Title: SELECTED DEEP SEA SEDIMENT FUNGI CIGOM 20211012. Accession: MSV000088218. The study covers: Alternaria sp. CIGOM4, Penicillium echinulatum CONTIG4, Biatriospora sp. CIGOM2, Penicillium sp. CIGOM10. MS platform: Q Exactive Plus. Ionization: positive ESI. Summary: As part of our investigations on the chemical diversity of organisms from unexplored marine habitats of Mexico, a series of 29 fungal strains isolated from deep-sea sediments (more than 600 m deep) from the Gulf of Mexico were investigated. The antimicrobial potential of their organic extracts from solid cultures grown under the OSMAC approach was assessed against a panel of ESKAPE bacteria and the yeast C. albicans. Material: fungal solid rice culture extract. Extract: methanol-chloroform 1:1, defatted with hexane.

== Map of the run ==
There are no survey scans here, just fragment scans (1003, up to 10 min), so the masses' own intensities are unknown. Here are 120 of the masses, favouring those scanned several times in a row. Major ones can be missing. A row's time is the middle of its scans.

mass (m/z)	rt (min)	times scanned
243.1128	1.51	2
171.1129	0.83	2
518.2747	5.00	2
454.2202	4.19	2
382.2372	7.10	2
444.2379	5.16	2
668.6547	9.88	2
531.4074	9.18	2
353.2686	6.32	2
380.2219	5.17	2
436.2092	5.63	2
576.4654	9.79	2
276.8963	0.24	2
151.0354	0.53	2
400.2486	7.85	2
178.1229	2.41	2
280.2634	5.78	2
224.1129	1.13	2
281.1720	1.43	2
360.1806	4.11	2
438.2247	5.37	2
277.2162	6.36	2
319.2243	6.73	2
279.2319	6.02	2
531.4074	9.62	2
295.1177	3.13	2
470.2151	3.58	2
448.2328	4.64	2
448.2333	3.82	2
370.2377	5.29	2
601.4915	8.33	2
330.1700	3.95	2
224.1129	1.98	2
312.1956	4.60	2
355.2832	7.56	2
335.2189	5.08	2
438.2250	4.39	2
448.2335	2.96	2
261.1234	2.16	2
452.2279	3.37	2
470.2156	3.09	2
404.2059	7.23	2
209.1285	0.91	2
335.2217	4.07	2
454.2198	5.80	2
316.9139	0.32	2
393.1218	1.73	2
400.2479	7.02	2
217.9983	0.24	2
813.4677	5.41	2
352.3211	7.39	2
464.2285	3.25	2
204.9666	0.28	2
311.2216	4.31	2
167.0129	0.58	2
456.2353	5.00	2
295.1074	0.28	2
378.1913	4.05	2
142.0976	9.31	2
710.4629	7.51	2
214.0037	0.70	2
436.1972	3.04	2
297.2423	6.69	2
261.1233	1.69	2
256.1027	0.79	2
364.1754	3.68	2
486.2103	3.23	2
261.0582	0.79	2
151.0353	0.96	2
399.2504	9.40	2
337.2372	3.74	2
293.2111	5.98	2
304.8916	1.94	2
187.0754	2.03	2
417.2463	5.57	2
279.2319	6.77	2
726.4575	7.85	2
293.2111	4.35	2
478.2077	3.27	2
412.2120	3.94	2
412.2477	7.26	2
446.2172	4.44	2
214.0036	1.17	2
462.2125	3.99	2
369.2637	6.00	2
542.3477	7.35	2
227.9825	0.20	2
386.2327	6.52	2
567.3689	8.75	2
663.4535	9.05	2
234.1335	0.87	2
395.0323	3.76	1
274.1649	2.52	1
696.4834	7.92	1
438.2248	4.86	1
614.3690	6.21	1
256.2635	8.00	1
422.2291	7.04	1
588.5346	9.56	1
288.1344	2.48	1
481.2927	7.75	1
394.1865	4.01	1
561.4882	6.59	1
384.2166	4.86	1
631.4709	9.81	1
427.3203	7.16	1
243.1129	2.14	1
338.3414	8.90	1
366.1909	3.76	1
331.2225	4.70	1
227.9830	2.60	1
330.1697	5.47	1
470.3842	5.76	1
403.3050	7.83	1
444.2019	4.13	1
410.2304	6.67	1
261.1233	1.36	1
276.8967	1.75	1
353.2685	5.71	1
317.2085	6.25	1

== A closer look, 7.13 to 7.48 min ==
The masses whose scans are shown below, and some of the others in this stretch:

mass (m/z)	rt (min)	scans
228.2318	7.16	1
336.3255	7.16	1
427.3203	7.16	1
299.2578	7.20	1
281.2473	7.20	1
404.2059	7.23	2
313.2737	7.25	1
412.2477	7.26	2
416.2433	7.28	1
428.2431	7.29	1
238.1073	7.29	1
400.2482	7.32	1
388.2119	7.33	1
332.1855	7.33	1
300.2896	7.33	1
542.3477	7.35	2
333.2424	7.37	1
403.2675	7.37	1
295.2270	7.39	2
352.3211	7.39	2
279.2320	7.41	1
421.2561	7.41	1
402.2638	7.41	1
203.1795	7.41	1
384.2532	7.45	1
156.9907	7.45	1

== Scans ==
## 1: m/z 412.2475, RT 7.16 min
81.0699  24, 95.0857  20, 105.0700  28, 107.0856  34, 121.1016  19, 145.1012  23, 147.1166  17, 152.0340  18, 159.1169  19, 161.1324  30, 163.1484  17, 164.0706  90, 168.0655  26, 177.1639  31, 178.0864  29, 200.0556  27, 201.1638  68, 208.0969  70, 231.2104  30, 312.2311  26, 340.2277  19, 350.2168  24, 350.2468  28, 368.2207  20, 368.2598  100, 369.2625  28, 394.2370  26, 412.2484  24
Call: Likely formula C25H33NO4 ([M+H]+, ion C25H34NO4+). Confidence 0.80.
Peak formulas, by exact mass: 412.2484 = C25H34NO4+ precursor; 394.2370 = C25H32NO3+ loss of H2O; 368.2598 = C24H34NO2+ loss of CO2; 350.2468 = C24H32NO+ loss of CH2O3; 340.2277 = C22H30NO2+ loss of C3H4O2; 231.2104 = C17H27+; 208.0969 = C11H14NO3+; 201.1638 = C15H21+; 178.0864 = C10H12NO2+; 177.1639 = C13H21+; 168.0655 = C8H10NO3+; 164.0706 = C9H10NO2+; 163.1484 = C12H19+; 152.0340 = C7H6NO3+; 147.1166 = C11H15+; 145.1012 = C11H13+; 121.1016 = C9H13+; 107.0856 = C8H11+; 105.0700 = C8H9+; 95.0857 = C7H11+; 81.0699 = C6H9+

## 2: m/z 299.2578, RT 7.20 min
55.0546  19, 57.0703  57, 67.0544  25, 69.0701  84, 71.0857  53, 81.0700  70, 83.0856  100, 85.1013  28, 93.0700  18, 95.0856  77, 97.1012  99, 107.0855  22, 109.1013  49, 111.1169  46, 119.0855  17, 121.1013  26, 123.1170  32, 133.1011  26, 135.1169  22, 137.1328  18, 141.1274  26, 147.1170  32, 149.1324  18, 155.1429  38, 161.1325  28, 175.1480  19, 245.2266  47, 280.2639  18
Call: The ion is C18H35O3+. Confidence 1.00.
Peak formulas, by exact mass: 245.2266 = C18H29+ loss of 3 H2O; 155.1429 = C10H19O+; 149.1324 = C11H17+; 147.1170 = C11H15+; 141.1274 = C9H17O+; 137.1328 = C10H17+; 135.1169 = C10H15+; 133.1011 = C10H13+; 123.1170 = C9H15+; 121.1013 = C9H13+; 119.0855 = C9H11+; 111.1169 = C8H15+; 109.1013 = C8H13+; 107.0855 = C8H11+; 97.1012 = C7H13+; 95.0856 = C7H11+; 93.0700 = C7H9+; 85.1013 = C6H13+; 83.0856 = C6H11+; 81.0700 = C6H9+; 71.0857 = C5H11+; 69.0701 = C5H9+; 67.0544 = C5H7+; 57.0703 = C4H9+; 55.0546 = C4H7+

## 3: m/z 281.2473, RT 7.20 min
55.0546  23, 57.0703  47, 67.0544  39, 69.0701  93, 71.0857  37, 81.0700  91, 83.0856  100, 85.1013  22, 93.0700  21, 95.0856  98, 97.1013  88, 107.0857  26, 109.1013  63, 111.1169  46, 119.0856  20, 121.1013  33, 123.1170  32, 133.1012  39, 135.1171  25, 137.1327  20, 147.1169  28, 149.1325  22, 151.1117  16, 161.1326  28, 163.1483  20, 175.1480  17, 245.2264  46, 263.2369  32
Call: The ion is C18H33O2+. Confidence 1.00. Likely class: Fatty Acyls.
Peak formulas, by exact mass: 263.2369 = C18H31O+ loss of H2O; 245.2264 = C18H29+ loss of 2 H2O; 163.1483 = C12H19+; 151.1117 = C10H15O+; 149.1325 = C11H17+; 147.1169 = C11H15+; 137.1327 = C10H17+; 135.1171 = C10H15+; 133.1012 = C10H13+; 123.1170 = C9H15+; 121.1013 = C9H13+; 119.0856 = C9H11+; 111.1169 = C8H15+; 109.1013 = C8H13+; 107.0857 = C8H11+; 97.1013 = C7H13+; 95.0856 = C7H11+; 93.0700 = C7H9+; 85.1013 = C6H13+; 83.0856 = C6H11+; 81.0700 = C6H9+; 71.0857 = C5H11+; 69.0701 = C5H9+; 67.0544 = C5H7+; 57.0703 = C4H9+; 55.0546 = C4H7+

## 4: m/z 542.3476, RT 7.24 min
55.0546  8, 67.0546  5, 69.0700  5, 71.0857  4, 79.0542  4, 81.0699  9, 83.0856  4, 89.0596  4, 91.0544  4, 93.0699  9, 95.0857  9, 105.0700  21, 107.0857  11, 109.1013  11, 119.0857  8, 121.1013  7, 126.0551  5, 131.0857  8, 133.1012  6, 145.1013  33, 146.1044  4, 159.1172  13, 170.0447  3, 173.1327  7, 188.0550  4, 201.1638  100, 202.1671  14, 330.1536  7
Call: Likely formula C32H44O6 ([M+NH4]+, ion C32H48NO6+). Confidence 0.84.
Peak formulas, by exact mass: 201.1638 = C15H21+; 188.0550 = C7H10NO5+; 173.1327 = C13H17+; 145.1013 = C11H13+; 133.1012 = C10H13+; 131.0857 = C10H11+; 121.1013 = C9H13+; 119.0857 = C9H11+; 109.1013 = C8H13+; 107.0857 = C8H11+; 105.0700 = C8H9+; 95.0857 = C7H11+; 93.0699 = C7H9+; 91.0544 = C7H7+; 83.0856 = C6H11+; 81.0699 = C6H9+; 69.0700 = C5H9+; 67.0546 = C5H7+; 55.0546 = C4H7+

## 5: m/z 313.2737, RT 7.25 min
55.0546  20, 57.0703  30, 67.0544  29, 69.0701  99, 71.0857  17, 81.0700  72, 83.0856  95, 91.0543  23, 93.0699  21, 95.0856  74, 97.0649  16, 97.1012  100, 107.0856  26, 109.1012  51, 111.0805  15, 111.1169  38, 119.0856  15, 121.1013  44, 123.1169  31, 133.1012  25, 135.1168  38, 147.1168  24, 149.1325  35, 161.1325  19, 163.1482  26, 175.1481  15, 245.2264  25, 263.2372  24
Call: The ion is C19H37O3+. Confidence 1.00. Likely class: Fatty Acyls.
Peak formulas, by exact mass: 263.2372 = C18H31O+; 245.2264 = C18H29+; 163.1482 = C12H19+; 149.1325 = C11H17+; 147.1168 = C11H15+; 135.1168 = C10H15+; 133.1012 = C10H13+; 123.1169 = C9H15+; 121.1013 = C9H13+; 119.0856 = C9H11+; 111.1169 = C8H15+; 111.0805 = C7H11O+; 109.1012 = C8H13+; 107.0856 = C8H11+; 97.1012 = C7H13+; 97.0649 = C6H9O+; 95.0856 = C7H11+; 93.0699 = C7H9+; 91.0543 = C7H7+; 83.0856 = C6H11+; 81.0700 = C6H9+; 71.0857 = C5H11+; 69.0701 = C5H9+; 67.0544 = C5H7+; 57.0703 = C4H9+; 55.0546 = C4H7+

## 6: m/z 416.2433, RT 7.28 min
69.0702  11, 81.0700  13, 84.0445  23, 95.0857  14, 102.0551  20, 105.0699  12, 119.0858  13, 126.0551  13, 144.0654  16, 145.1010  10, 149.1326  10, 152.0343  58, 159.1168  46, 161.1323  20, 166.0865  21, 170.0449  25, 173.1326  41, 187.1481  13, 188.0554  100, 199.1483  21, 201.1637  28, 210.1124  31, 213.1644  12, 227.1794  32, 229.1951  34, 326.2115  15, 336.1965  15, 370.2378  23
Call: Likely formula C24H33NO5 ([M+H]+, ion C24H34NO5+). Confidence 0.96.
Peak formulas, by exact mass: 370.2378 = C23H32NO3+ loss of CH2O2; 336.1965 = C22H26NO2+; 326.2115 = C21H28NO2+ loss of C3H6O3; 229.1951 = C17H25+; 227.1794 = C17H23+; 213.1644 = C16H21+; 210.1124 = C11H16NO3+; 201.1637 = C15H21+; 199.1483 = C15H19+; 188.0554 = C7H10NO5+; 187.1481 = C14H19+; 173.1326 = C13H17+; 170.0449 = C7H8NO4+; 166.0865 = C9H12NO2+; 152.0343 = C7H6NO3+; 149.1326 = C11H17+; 145.1010 = C11H13+; 144.0654 = C6H10NO3+; 126.0551 = C6H8NO2+; 119.0858 = C9H11+; 105.0699 = C8H9+; 102.0551 = C4H8NO2+; 95.0857 = C7H11+; 84.0445 = C4H6NO+; 81.0700 = C6H9+; 69.0702 = C5H9+

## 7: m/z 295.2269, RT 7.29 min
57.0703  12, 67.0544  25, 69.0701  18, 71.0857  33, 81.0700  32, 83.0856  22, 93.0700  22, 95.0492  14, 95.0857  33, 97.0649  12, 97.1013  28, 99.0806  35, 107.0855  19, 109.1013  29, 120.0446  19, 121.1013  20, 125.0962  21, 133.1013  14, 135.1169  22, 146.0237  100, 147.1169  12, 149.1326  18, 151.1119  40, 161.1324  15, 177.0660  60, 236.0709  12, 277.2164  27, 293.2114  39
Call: The ion is C18H31O3+. Confidence 1.00.
Peak formulas, by exact mass: 277.2164 = C18H29O2+ loss of H2O; 151.1119 = C10H15O+; 149.1326 = C11H17+; 147.1169 = C11H15+; 135.1169 = C10H15+; 133.1013 = C10H13+; 125.0962 = C8H13O+; 121.1013 = C9H13+; 109.1013 = C8H13+; 107.0855 = C8H11+; 99.0806 = C6H11O+; 97.1013 = C7H13+; 97.0649 = C6H9O+; 95.0857 = C7H11+; 95.0492 = C6H7O+; 93.0700 = C7H9+; 83.0856 = C6H11+; 81.0700 = C6H9+; 71.0857 = C5H11+; 69.0701 = C5H9+; 67.0544 = C5H7+; 57.0703 = C4H9+

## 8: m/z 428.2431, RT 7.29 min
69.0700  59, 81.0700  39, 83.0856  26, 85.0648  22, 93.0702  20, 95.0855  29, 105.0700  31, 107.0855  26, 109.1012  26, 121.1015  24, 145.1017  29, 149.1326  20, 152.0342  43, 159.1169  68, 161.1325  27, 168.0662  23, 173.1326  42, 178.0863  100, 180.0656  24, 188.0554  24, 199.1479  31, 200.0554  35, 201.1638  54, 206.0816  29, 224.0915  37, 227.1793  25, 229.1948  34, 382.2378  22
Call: Likely formula C25H33NO5 ([M+H]+, ion C25H34NO5+). Confidence 0.76.
Structure candidates for C25H33NO5 [M+H]+, most likely first: Pyrenosetin C, CC(=O)C=CC1C2C(C)=CC3CC(C)CCC3C2(C)C(=O)C12C(=O)C(CO)N(C)C2=O, p=0.06; Neopestalotin B, CC=CC1C(C)=CC2CC(COC(C)=O)CCC2C1(C)C(=O)C1=C(O)C(=CC)NC1=O, p=0.04; CC=CC=CC1C=CC2CC(C)CCC2C1(C)C(O)=C1C(=O)NC(CCC(=O)O)C1=O (in silico), p=0.03; something else, p=0.87
Peak formulas, by exact mass: 382.2378 = C24H32NO3+ loss of CH2O2; 229.1948 = C17H25+; 227.1793 = C17H23+; 224.0915 = C11H14NO4+; 206.0816 = C11H12NO3+; 201.1638 = C15H21+; 200.0554 = C8H10NO5+; 199.1479 = C15H19+; 188.0554 = C7H10NO5+; 180.0656 = C9H10NO3+; 178.0863 = C10H12NO2+; 173.1326 = C13H17+; 168.0662 = C8H10NO3+; 152.0342 = C7H6NO3+; 149.1326 = C11H17+; 145.1017 = C11H13+; 121.1015 = C9H13+; 109.1012 = C8H13+; 107.0855 = C8H11+; 105.0700 = C8H9+; 95.0855 = C7H11+; 93.0702 = C7H9+; 85.0648 = C5H9O+; 83.0856 = C6H11+; 81.0700 = C6H9+; 69.0700 = C5H9+

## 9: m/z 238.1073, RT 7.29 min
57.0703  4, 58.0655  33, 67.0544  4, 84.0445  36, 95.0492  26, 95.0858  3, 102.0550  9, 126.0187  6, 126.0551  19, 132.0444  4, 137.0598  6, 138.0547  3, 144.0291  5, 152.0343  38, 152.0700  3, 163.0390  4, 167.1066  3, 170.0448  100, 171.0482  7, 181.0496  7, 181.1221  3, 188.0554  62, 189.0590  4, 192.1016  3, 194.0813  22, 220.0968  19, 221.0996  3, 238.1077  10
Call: Likely formula C12H15NO4 ([M+H]+, ion C12H16NO4+). Confidence 0.94.
Peak formulas, by exact mass: 238.1077 = C12H16NO4+ precursor; 220.0968 = C12H14NO3+ loss of H2O; 194.0813 = C10H12NO3+ loss of C2H4O; 181.0496 = C9H9O4+ loss of C3H7N; 170.0448 = C7H8NO4+ loss of C5H8; 163.0390 = C9H7O3+ loss of C3H9NO; 152.0343 = C7H6NO3+ loss of C5H10O; 144.0291 = C5H6NO4+ loss of C7H10; 137.0598 = C8H9O2+; 126.0551 = C6H8NO2+; 126.0187 = C5H4NO3+; 102.0550 = C4H8NO2+; 95.0492 = C6H7O+; 84.0445 = C4H6NO+; 67.0544 = C5H7+; 58.0655 = C3H8N+

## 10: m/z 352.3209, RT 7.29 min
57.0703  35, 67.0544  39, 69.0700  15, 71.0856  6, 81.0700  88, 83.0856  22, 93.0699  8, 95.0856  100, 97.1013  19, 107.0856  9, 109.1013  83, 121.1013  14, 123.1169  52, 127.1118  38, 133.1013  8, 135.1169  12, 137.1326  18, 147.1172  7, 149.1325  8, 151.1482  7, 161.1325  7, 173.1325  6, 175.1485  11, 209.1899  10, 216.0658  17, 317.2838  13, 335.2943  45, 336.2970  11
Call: Tentatively the lipid FA 22:3 (C22H38O2, [M+NH4]+). Confidence 0.50.
Peak formulas, by exact mass: 335.2943 = C22H39O2+ loss of NH3; 317.2838 = C22H37O+ loss of H2O + NH3; 209.1899 = C14H25O+; 175.1485 = C13H19+; 173.1325 = C13H17+; 151.1482 = C11H19+; 149.1325 = C11H17+; 147.1172 = C11H15+; 137.1326 = C10H17+; 135.1169 = C10H15+; 133.1013 = C10H13+; 127.1118 = C8H15O+; 123.1169 = C9H15+; 121.1013 = C9H13+; 109.1013 = C8H13+; 107.0856 = C8H11+; 97.1013 = C7H13+; 95.0856 = C7H11+; 93.0699 = C7H9+; 83.0856 = C6H11+; 81.0700 = C6H9+; 71.0856 = C5H11+; 69.0700 = C5H9+; 67.0544 = C5H7+; 57.0703 = C4H9+

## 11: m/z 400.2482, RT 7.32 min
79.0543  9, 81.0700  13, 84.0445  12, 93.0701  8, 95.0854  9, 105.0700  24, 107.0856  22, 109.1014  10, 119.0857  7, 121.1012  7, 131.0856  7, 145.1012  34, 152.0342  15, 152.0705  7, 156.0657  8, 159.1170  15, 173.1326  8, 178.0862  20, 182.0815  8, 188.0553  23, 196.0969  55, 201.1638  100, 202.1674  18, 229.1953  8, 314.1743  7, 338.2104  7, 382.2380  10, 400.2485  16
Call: Level 3: C24H33NO4 | [M+H]+ | Altersetin or isomer | C1CC2C(C=CC(C=CC=CC)C2(C)C(O)=C2C(=O)C(C(C)O)N=C2O)CC1C Could also be CC=CC=CC1C=CC2CC(C)CCC2C1(C)C(=O)c1c(O)[nH]c(C(C)O)c1O. Compound class: Pyrrolines.
Peak formulas, by exact mass: 400.2485 = C24H34NO4+ precursor; 382.2380 = C24H32NO3+ loss of H2O; 338.2104 = C22H28NO2+ loss of C2H6O2; 314.1743 = C19H24NO3+ loss of C5H10O; 201.1638 = C15H21+; 196.0969 = C10H14NO3+; 182.0815 = C9H12NO3+; 178.0862 = C10H12NO2+; 173.1326 = C13H17+; 156.0657 = C7H10NO3+; 152.0705 = C8H10NO2+; 152.0342 = C7H6NO3+; 145.1012 = C11H13+; 131.0856 = C10H11+; 121.1012 = C9H13+; 119.0857 = C9H11+; 109.1014 = C8H13+; 107.0856 = C8H11+; 105.0700 = C8H9+; 95.0854 = C7H11+; 93.0701 = C7H9+; 84.0445 = C4H6NO+; 81.0700 = C6H9+; 79.0543 = C6H7+

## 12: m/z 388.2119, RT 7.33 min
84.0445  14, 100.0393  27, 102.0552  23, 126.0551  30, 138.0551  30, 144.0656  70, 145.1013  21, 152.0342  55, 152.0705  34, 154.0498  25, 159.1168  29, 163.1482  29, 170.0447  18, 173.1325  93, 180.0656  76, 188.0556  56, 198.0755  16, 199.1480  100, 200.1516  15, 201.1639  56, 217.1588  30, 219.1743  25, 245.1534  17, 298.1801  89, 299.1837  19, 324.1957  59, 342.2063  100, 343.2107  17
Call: The ion is C22H30NO5+. Confidence 1.00.
Peak formulas, by exact mass: 342.2063 = C21H28NO3+ loss of CH2O2; 324.1957 = C21H26NO2+ loss of CH2O2 + H2O; 298.1801 = C19H24NO2+ loss of C3H6O3; 245.1534 = C16H21O2+; 219.1743 = C15H23O+; 217.1588 = C15H21O+; 201.1639 = C15H21+; 199.1480 = C15H19+; 198.0755 = C9H12NO4+; 188.0556 = C7H10NO5+; 180.0656 = C9H10NO3+; 173.1325 = C13H17+; 170.0447 = C7H8NO4+; 163.1482 = C12H19+; 154.0498 = C7H8NO3+; 152.0705 = C8H10NO2+; 152.0342 = C7H6NO3+; 145.1013 = C11H13+; 144.0656 = C6H10NO3+; 138.0551 = C7H8NO2+; 126.0551 = C6H8NO2+; 102.0552 = C4H8NO2+; 100.0393 = C4H6NO2+; 84.0445 = C4H6NO+

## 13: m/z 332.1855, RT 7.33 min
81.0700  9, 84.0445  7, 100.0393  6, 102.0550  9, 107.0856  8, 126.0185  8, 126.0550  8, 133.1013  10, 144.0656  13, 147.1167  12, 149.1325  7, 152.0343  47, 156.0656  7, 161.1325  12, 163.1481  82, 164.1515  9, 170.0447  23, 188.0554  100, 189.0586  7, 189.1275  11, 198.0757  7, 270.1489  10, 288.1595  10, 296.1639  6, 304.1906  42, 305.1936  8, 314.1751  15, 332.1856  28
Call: The ion is C19H26NO4+. Confidence 1.00.
Peak formulas, by exact mass: 332.1856 = C19H26NO4+ precursor; 314.1751 = C19H24NO3+ loss of H2O; 304.1906 = C18H26NO3+ loss of CO; 296.1639 = C19H22NO2+ loss of 2 H2O; 288.1595 = C17H22NO3+ loss of C2H4O; 270.1489 = C17H20NO2+ loss of C2H6O2; 198.0757 = C9H12NO4+; 189.1275 = C13H17O+; 170.0447 = C7H8NO4+; 163.1481 = C12H19+; 156.0656 = C7H10NO3+; 152.0343 = C7H6NO3+; 149.1325 = C11H17+; 147.1167 = C11H15+; 144.0656 = C6H10NO3+; 133.1013 = C10H13+; 126.0550 = C6H8NO2+; 126.0185 = C5H4NO3+; 107.0856 = C8H11+; 102.0550 = C4H8NO2+; 100.0393 = C4H6NO2+; 84.0445 = C4H6NO+; 81.0700 = C6H9+

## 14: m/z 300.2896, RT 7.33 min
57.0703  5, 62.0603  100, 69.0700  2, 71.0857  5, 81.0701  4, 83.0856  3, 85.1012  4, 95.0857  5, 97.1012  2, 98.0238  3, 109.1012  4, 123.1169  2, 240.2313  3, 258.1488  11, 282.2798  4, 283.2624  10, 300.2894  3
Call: [M+H]+ of Palmitoylethanolamide (C18H37NO2); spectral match. C(CCCCCCCC)CCCCCCC(=O)NCCO Chain isomers are possible. Compound class: Organic acids and derivatives / Carboximidic acids and derivatives.
Peak formulas, by exact mass: 300.2894 = C18H38NO2+ precursor; 283.2624 = C18H35O2+ loss of NH3; 282.2798 = C18H36NO+ loss of H2O; 123.1169 = C9H15+; 109.1012 = C8H13+; 97.1012 = C7H13+; 95.0857 = C7H11+; 85.1012 = C6H13+; 83.0856 = C6H11+; 81.0701 = C6H9+; 71.0857 = C5H11+; 69.0700 = C5H9+; 62.0603 = C2H8NO+; 57.0703 = C4H9+

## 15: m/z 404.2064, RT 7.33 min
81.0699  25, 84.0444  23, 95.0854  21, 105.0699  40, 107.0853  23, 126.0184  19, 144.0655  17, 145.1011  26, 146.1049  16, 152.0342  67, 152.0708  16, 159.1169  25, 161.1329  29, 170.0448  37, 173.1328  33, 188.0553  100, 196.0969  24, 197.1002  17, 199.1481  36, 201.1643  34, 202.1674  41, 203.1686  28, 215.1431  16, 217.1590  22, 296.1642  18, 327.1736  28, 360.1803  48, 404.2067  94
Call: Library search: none. Formula candidates: C22H30NO6+ 0.62. Assuming C22H30NO6+: fragment formulas: 360.1803 C20H26NO5+, 296.1642 C19H22NO2+, 217.1590 C15H21O+, 215.1431 C15H19O+, 201.1643 C15H21+, 199.1481 C15H19+, 196.0969 C10H14NO3+, 188.0553 C7H10NO5+, 173.1328 C13H17+, 170.0448 C7H8NO4+, 152.0708 C8H10NO2+, 152.0342 C7H6NO3+, 145.1011 C11H13+, 107.0853 C8H11+, 105.0699 C8H9+, 95.0854 C7H11+, 81.0699 C6H9+.

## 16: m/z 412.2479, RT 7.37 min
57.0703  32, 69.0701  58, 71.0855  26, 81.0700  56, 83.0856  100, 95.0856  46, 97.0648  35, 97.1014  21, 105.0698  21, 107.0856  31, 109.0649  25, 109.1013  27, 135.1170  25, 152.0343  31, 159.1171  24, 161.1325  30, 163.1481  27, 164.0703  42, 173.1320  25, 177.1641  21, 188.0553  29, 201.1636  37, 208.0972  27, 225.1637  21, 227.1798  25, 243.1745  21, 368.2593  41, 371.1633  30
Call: Tentative composition C25H34NO4+. Confidence 0.57.
Peak formulas, by exact mass: 368.2593 = C24H34NO2+ loss of CO2; 243.1745 = C17H23O+; 227.1798 = C17H23+; 225.1637 = C17H21+; 208.0972 = C11H14NO3+; 201.1636 = C15H21+; 177.1641 = C13H21+; 173.1320 = C13H17+; 164.0703 = C9H10NO2+; 163.1481 = C12H19+; 152.0343 = C7H6NO3+; 135.1170 = C10H15+; 109.1013 = C8H13+; 109.0649 = C7H9O+; 107.0856 = C8H11+; 105.0698 = C8H9+; 97.1014 = C7H13+; 97.0648 = C6H9O+; 95.0856 = C7H11+; 83.0856 = C6H11+; 81.0700 = C6H9+; 71.0855 = C5H11+; 69.0701 = C5H9+; 57.0703 = C4H9+

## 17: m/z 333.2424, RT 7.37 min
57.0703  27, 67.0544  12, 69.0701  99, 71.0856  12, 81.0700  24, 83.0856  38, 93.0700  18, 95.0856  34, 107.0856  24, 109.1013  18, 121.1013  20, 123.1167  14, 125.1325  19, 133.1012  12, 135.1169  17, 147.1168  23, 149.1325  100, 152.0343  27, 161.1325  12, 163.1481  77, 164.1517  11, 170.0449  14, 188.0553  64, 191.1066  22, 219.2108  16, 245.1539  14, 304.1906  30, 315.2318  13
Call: The ion is C21H33O3+. Confidence 1.00.
Peak formulas, by exact mass: 315.2318 = C21H31O2+ loss of H2O; 245.1539 = C16H21O2+ loss of C5H12O; 219.2108 = C16H27+; 191.1066 = C12H15O2+; 163.1481 = C12H19+; 149.1325 = C11H17+; 147.1168 = C11H15+; 135.1169 = C10H15+; 133.1012 = C10H13+; 125.1325 = C9H17+; 123.1167 = C9H15+; 121.1013 = C9H13+; 109.1013 = C8H13+; 107.0856 = C8H11+; 95.0856 = C7H11+; 93.0700 = C7H9+; 83.0856 = C6H11+; 81.0700 = C6H9+; 71.0856 = C5H11+; 69.0701 = C5H9+; 67.0544 = C5H7+; 57.0703 = C4H9+

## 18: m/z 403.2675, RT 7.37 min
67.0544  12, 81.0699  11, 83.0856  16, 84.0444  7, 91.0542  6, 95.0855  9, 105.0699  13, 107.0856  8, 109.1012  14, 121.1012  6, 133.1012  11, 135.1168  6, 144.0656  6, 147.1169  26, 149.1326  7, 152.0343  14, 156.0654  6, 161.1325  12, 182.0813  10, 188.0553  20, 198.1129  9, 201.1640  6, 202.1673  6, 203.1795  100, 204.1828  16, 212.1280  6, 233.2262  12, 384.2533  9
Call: Likely formula C24H35NO4 ([M+H]+, ion C24H36NO4+). What was isolated is the M+1 isotope of that ion. Confidence 0.81.

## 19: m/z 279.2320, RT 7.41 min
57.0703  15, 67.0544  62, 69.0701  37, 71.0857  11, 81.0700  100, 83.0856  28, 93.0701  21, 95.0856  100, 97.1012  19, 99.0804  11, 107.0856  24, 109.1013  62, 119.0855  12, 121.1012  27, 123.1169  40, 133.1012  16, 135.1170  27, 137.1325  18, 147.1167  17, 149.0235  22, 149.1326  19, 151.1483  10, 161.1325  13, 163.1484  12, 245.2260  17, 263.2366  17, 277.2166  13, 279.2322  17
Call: The ion is C18H31O2+. Confidence 1.00. Likely class: Fatty Acyls.
Peak formulas, by exact mass: 279.2322 = C18H31O2+ precursor; 163.1484 = C12H19+; 151.1483 = C11H19+; 149.1326 = C11H17+; 147.1167 = C11H15+; 137.1325 = C10H17+; 135.1170 = C10H15+; 133.1012 = C10H13+; 123.1169 = C9H15+; 121.1012 = C9H13+; 119.0855 = C9H11+; 109.1013 = C8H13+; 107.0856 = C8H11+; 99.0804 = C6H11O+; 97.1012 = C7H13+; 95.0856 = C7H11+; 93.0701 = C7H9+; 83.0856 = C6H11+; 81.0700 = C6H9+; 71.0857 = C5H11+; 69.0701 = C5H9+; 67.0544 = C5H7+; 57.0703 = C4H9+

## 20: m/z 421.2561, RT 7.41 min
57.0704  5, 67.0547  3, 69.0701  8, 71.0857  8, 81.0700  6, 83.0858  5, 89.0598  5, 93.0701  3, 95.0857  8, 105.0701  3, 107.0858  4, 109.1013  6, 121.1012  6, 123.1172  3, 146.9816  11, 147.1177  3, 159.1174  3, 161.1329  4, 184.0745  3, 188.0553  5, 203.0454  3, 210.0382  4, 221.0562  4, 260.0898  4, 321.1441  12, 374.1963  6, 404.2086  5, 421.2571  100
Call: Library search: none. Formula: undetermined. Fragments with one fitting formula: 123.1172 C9H15+, 121.1012 C9H13+, 109.1013 C8H13+, 107.0858 C8H11+, 105.0701 C8H9+, 95.0857 C7H11+, 93.0701 C7H9+, 89.0598 C4H9O2+, 83.0858 C6H11+, 81.0700 C6H9+, 71.0857 C5H11+, 69.0701 C5H9+, 67.0547 C5H7+, 57.0704 C4H9+.

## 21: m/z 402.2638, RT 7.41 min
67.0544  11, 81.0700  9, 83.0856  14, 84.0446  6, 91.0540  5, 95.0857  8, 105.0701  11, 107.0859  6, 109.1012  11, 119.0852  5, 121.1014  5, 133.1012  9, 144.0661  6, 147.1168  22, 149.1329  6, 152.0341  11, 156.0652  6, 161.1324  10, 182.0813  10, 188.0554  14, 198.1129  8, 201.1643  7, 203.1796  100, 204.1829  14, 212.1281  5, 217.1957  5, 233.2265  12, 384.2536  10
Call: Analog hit: a known compound | CC=CC=CC1C=CC2CC(C)CCC2C1(C)C(=O)c1c(O)[nH]c(C(C)O)c1O | [M+H]+ | delta +2.0157 | +H2. Likely C24H35NO4, observed as [M+H]+. Treat the relationship as a lead only.
Peak formulas, by exact mass: 384.2536 = C24H34NO3+ loss of H2O; 203.1796 = C15H23+; 201.1643 = C15H21+; 198.1129 = C10H16NO3+; 182.0813 = C9H12NO3+; 156.0652 = C7H10NO3+; 152.0341 = C7H6NO3+; 149.1329 = C11H17+; 147.1168 = C11H15+; 133.1012 = C10H13+; 121.1014 = C9H13+; 119.0852 = C9H11+; 109.1012 = C8H13+; 107.0859 = C8H11+; 105.0701 = C8H9+; 95.0857 = C7H11+; 91.0540 = C7H7+; 84.0446 = C4H6NO+; 83.0856 = C6H11+; 81.0700 = C6H9+

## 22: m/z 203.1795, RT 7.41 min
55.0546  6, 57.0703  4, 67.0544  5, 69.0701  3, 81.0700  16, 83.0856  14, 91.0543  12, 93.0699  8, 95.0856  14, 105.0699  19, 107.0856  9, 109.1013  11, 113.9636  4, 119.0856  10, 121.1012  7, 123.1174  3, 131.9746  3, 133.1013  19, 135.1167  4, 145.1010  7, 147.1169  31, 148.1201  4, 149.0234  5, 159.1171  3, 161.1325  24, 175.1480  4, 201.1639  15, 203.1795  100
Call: The ion is C15H23+. Confidence 1.00.
Peak formulas, by exact mass: 203.1795 = C15H23+ precursor; 175.1480 = C13H19+ loss of C2H4; 147.1169 = C11H15+ loss of C4H8; 145.1010 = C11H13+ loss of C4H10; 135.1167 = C10H15+ loss of C5H8; 133.1013 = C10H13+ loss of C5H10; 123.1174 = C9H15+ loss of C6H8; 121.1012 = C9H13+ loss of C6H10; 119.0856 = C9H11+ loss of C6H12; 109.1013 = C8H13+ loss of C7H10; 107.0856 = C8H11+ loss of C7H12; 105.0699 = C8H9+ loss of C7H14; 95.0856 = C7H11+; 93.0699 = C7H9+; 91.0543 = C7H7+; 83.0856 = C6H11+; 81.0700 = C6H9+; 69.0701 = C5H9+; 67.0544 = C5H7+; 57.0703 = C4H9+; 55.0546 = C4H7+

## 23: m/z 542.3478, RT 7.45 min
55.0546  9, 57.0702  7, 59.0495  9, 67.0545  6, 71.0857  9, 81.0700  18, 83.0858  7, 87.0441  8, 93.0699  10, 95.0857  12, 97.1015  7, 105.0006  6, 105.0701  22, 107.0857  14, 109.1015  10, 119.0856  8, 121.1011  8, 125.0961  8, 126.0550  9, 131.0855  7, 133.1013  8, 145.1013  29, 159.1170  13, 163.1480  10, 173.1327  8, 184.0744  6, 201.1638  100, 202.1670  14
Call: Likely formula C32H44O6 ([M+NH4]+, ion C32H48NO6+). Confidence 0.83.
Peak formulas, by exact mass: 201.1638 = C15H21+; 173.1327 = C13H17+; 163.1480 = C12H19+; 145.1013 = C11H13+; 133.1013 = C10H13+; 131.0855 = C10H11+; 125.0961 = C8H13O+; 121.1011 = C9H13+; 119.0856 = C9H11+; 109.1015 = C8H13+; 107.0857 = C8H11+; 105.0701 = C8H9+; 97.1015 = C7H13+; 95.0857 = C7H11+; 93.0699 = C7H9+; 87.0441 = C4H7O2+; 83.0858 = C6H11+; 81.0700 = C6H9+; 71.0857 = C5H11+; 67.0545 = C5H7+; 59.0495 = C3H7O+; 57.0702 = C4H9+; 55.0546 = C4H7+

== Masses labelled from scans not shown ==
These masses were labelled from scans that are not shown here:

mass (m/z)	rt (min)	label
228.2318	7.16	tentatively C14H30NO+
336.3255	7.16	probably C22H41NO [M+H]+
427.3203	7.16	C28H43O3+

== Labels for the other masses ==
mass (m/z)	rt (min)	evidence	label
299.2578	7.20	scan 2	C18H35O3+
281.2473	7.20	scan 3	C18H33O2+
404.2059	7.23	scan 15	no label
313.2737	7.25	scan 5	C19H37O3+
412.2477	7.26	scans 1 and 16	probably C25H33NO4 [M+H]+
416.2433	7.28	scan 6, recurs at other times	probably C24H33NO5 [M+H]+ (perhaps background, or a peak's tail)
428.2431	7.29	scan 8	probably C25H33NO5 [M+H]+
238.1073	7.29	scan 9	probably C12H15NO4 [M+H]+
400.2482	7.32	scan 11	tentatively Altersetin or an isomer, C24H33NO4 [M+H]+
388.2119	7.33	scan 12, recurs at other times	C22H30NO5+ (perhaps background, or a peak's tail)
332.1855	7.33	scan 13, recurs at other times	C19H26NO4+ (perhaps background, or a peak's tail)
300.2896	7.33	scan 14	putatively Palmitoylethanolamide or an isomer, C18H37NO2 [M+H]+
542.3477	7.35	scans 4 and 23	probably C32H44O6 [M+NH4]+
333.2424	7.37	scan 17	C21H33O3+
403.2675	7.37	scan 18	perhaps an isotope peak of C24H36NO4+
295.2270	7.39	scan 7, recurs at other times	C18H31O3+ (perhaps background, or a peak's tail)
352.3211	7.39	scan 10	tentatively FA 22:3, C22H38O2 [M+NH4]+
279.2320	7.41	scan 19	C18H31O2+
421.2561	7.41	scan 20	no label
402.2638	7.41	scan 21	probably C24H35NO4 [M+H]+
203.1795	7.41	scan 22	C15H23+
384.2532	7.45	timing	probably [M+H-H2O]+ of the molecule that gives 402.2638 (C24H35NO4)
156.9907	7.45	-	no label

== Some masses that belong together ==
- At 7.41 min, 2 masses probably come from one molecule, C24H35NO4: 402.2638 [M+H]+ and 384.2532 [M+H-H2O]+.